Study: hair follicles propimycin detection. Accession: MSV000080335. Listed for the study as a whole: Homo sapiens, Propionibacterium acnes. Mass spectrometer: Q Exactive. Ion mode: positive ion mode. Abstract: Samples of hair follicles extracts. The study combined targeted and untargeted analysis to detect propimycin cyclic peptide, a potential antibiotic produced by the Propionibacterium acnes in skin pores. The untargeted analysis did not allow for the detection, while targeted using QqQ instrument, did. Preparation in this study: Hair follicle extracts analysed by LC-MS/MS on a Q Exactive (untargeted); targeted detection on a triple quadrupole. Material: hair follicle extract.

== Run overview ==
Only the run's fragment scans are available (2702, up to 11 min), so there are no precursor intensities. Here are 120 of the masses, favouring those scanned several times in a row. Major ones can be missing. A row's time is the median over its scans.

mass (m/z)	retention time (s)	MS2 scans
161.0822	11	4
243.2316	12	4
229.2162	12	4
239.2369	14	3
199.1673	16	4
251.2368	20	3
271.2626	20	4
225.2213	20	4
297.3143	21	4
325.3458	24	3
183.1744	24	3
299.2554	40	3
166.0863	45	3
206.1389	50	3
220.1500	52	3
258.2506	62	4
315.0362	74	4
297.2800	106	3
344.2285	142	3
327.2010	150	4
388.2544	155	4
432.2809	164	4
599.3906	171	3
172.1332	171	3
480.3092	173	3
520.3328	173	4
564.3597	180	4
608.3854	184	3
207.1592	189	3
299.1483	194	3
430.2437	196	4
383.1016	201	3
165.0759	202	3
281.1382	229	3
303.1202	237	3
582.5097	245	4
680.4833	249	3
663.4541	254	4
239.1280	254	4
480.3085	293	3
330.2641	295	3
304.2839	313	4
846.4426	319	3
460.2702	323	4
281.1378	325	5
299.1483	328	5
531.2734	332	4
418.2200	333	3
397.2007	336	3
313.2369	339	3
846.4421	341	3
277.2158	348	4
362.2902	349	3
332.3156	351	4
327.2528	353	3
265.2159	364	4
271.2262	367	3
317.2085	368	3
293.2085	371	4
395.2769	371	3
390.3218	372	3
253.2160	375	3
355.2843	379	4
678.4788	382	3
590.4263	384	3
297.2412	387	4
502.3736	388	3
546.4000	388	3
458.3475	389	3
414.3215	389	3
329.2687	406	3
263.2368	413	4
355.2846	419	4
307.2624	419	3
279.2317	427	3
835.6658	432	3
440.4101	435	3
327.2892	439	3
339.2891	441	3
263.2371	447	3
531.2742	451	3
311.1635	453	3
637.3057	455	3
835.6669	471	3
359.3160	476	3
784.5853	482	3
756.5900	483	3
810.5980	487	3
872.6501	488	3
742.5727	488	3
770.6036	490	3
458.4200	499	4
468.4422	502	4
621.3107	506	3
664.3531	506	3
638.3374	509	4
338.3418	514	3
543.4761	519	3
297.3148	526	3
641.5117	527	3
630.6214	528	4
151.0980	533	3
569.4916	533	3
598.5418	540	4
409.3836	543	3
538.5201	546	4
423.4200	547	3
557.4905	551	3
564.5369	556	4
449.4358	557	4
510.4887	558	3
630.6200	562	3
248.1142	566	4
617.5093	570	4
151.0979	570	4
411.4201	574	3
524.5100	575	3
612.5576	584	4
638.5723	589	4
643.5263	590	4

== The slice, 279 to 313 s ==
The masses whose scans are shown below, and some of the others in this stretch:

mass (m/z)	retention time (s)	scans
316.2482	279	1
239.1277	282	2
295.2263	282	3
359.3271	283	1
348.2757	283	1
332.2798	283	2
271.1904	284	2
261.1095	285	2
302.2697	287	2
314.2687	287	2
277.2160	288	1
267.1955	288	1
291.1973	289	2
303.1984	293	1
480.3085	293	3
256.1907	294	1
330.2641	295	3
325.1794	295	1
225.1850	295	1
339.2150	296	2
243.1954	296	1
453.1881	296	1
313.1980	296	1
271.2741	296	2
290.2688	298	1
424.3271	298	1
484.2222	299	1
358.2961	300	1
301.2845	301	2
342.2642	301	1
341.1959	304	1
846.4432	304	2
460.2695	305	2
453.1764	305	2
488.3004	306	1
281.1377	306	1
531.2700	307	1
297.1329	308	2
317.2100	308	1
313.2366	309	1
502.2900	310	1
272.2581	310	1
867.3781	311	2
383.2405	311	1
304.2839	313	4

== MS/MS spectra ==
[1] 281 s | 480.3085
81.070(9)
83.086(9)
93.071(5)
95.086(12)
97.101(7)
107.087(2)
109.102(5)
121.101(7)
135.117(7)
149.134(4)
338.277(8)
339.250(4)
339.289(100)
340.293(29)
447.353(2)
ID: Lipid: LPE 18:1 (C23H46NO7P, [M+H]+). The chain is known only by its carbons and double bonds.

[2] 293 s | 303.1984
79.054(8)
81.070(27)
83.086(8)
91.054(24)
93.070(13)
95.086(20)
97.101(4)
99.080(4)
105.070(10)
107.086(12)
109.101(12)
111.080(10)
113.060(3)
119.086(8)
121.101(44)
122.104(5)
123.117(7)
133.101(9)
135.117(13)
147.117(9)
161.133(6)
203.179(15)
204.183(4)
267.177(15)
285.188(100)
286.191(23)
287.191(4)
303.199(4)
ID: Ion formula probably C16H31O3S+. Confidence 0.69.

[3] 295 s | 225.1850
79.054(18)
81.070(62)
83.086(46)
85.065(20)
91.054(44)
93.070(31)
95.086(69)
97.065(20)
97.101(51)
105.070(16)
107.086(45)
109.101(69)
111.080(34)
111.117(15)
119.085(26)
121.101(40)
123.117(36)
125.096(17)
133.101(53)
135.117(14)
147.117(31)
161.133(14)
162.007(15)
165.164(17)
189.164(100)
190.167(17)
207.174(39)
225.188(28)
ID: Composition C14H25O2+; not identified further. Confidence 1.00.

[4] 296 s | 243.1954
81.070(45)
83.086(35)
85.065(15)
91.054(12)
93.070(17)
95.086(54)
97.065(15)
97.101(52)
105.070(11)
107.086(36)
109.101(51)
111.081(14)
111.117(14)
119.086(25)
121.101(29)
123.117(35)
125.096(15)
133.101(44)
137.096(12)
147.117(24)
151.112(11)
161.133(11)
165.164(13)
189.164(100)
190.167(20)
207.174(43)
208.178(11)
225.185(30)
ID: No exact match. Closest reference: 3-hydroxylauric acid, CCCCCCCCCC(O)CC(=O)O ([M+H]+ 217.1798), shifted by +26.0157 (+C2H2). That gives C14H26O3 ([M+H]+). Treat the relationship as a lead only.

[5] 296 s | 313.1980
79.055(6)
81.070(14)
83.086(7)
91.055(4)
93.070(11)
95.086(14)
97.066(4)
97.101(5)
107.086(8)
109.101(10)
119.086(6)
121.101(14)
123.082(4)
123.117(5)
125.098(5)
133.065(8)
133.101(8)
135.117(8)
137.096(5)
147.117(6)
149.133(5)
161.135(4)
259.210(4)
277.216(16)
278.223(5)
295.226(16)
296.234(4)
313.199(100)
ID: By mass alone: 109.101 C8H13+, 107.086 C8H11+, 95.086 C7H11+, 93.070 C7H9+, 81.070 C6H9+.

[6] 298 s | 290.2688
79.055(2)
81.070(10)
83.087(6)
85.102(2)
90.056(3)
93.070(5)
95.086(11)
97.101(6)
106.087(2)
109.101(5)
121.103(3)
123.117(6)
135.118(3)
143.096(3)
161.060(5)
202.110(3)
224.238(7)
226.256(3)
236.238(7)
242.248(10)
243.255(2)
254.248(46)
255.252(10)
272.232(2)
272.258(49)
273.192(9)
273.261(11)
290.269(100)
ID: Likely formula C16H35NO3 ([M+H]+, ion C16H36NO3+). Confidence 0.82.

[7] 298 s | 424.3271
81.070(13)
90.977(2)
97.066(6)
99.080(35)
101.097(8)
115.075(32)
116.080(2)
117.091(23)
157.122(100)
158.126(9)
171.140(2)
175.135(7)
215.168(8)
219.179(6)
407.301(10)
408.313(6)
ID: [M+NH4]+ of C21H42O7; best candidate, uncertain: C=CCOCC(C)OCC(C)OCC(C)OCC(C)OCC(C)OCC(C)O. Confidence 0.62.
Chance of each structure for C21H42O7 [M+NH4]+: C=CCOCC(C)OCC(C)OCC(C)OCC(C)OCC(C)OCC(C)O (0.62) | not listed (0.38)

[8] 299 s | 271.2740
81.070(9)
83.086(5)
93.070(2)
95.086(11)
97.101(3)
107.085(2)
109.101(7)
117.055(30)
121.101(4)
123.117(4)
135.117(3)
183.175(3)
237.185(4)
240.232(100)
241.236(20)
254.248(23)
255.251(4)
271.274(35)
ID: Likely formula C16H34N2O ([M+H]+, ion C16H35N2O+). Confidence 0.96.
Chance of each structure for C16H34N2O [M+H]+: N-[3-(methylamino)propyl]dodecanamide, CCCCCCCCCCCC(=O)NCCCNC (0.25) | not listed (0.75)

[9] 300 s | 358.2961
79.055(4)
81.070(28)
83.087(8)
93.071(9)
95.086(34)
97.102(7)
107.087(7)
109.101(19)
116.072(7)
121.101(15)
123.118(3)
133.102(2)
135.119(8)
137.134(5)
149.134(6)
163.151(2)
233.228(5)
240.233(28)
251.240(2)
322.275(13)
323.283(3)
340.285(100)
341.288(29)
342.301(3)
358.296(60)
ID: Composition C20H40NO4+; not identified further. Confidence 0.97.

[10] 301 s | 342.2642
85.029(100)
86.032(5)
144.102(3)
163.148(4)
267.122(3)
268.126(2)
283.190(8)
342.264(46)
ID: acylcarnitine; CAR 12:1; C19H35NO4; [M+H]+. The chain is known only by its carbons and double bonds.

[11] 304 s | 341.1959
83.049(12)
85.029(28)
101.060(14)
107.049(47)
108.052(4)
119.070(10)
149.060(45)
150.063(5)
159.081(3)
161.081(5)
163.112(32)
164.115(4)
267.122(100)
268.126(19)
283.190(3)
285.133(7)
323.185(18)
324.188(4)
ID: Composition C18H29O6+; not identified further. Confidence 1.00.

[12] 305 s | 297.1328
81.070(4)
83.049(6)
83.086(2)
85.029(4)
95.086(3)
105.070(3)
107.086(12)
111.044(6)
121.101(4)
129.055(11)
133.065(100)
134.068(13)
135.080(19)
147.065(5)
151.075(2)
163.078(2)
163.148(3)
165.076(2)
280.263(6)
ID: Ion formula probably C15H21O6+. Confidence 0.66.

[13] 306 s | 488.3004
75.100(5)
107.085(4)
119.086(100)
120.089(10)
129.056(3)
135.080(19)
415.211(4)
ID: Composition C28H42NO6+; not identified further. Confidence 0.96.

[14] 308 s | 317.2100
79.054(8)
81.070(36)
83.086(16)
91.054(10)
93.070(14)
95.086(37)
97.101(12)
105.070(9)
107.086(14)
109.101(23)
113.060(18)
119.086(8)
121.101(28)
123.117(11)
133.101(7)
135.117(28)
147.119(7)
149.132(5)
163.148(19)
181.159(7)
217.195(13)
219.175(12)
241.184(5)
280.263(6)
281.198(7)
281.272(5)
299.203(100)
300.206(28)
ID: Ion formula probably C20H29O3+. Confidence 0.80.
Chance of each structure for C20H30O4 [M+H-H2O]+: C=C1CCC2C(C)(C)CCCC2(C)C1C1C=C(C=O)CC(O)OO1 (0.14) | not listed (0.86)

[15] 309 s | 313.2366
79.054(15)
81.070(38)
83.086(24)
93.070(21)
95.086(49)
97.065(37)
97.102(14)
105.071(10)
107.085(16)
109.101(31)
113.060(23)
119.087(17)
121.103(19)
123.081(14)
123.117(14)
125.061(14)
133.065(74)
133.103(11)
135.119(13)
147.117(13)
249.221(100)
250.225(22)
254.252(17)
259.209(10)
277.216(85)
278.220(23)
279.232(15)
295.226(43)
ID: Composition C18H33O4+; not identified further. Confidence 0.99.

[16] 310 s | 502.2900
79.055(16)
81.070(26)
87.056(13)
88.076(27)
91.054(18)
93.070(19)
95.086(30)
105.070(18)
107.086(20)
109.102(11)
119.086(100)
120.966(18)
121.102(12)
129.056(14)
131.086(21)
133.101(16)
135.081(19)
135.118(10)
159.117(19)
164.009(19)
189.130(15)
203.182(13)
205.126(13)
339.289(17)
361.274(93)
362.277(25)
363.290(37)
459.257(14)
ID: Level 3: LPE 20:4 | C25H44NO7P | [M+H]+. The chain is known only by its carbons and double bonds.

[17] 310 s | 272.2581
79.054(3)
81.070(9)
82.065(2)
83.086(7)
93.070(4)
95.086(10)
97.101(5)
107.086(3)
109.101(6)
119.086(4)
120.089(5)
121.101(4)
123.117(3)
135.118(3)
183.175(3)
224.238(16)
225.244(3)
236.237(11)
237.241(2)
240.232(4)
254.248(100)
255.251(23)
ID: Likely formula C16H33NO2 ([M+H]+, ion C16H34NO2+). Confidence 0.97.

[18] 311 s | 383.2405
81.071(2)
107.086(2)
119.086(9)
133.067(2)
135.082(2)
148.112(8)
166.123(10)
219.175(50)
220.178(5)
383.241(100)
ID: By mass alone: 166.123 C10H16NO+, 148.112 C10H14N+, 119.086 C9H11+.

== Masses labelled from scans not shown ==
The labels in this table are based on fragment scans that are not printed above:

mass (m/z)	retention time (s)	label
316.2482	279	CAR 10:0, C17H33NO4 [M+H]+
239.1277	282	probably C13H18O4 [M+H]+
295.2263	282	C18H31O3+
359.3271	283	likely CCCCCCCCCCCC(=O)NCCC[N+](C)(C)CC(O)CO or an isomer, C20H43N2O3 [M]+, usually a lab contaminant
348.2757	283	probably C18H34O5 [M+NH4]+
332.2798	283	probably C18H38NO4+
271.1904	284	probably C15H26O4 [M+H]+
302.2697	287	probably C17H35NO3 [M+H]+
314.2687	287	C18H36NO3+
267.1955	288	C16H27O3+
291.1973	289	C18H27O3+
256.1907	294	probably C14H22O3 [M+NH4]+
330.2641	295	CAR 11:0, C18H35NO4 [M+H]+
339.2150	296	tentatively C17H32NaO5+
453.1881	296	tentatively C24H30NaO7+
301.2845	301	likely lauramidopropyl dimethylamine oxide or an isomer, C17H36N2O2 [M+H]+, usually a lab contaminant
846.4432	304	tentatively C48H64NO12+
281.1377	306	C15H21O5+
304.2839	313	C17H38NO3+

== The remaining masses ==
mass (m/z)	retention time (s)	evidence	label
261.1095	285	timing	probably [M+Na]+ of the molecule that gives 239.1277 (C13H18O4)
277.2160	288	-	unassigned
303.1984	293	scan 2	tentatively C16H31O3S+
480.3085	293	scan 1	LPE 18:1, C23H46NO7P [M+H]+
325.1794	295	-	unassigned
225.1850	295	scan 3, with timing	probably [M+H-H2O]+ of the molecule that gives 243.1954 (C14H26O3)
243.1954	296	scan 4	probably C14H26O3 [M+H]+
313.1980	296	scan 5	unassigned
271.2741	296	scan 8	probably C16H34N2O [M+H]+
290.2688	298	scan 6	probably C16H35NO3 [M+H]+
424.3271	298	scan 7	tentatively C=CCOCC(C)OCC(C)OCC(C)OCC(C)OCC(C)OCC(C)O, C21H42O7 [M+NH4]+, usually a lab contaminant
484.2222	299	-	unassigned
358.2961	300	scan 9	C20H40NO4+
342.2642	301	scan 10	CAR 12:1, C19H35NO4 [M+H]+
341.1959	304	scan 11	C18H29O6+
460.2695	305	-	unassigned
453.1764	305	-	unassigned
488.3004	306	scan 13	C28H42NO6+
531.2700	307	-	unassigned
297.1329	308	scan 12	tentatively C15H21O6+
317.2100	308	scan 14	tentatively C20H29O3+
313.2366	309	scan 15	C18H33O4+
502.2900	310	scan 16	LPE 20:4, C25H44NO7P [M+H]+
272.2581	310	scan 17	probably C16H33NO2 [M+H]+
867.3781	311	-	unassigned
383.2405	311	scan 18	unassigned

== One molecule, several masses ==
- At 282 s, 2 masses probably come from one molecule, C13H18O4: 239.1277 [M+H]+ and 261.1095 [M+Na]+.
- At 296 s, 2 masses probably come from one molecule, C14H26O3: 243.1954 [M+H]+ and 225.1850 [M+H-H2O]+.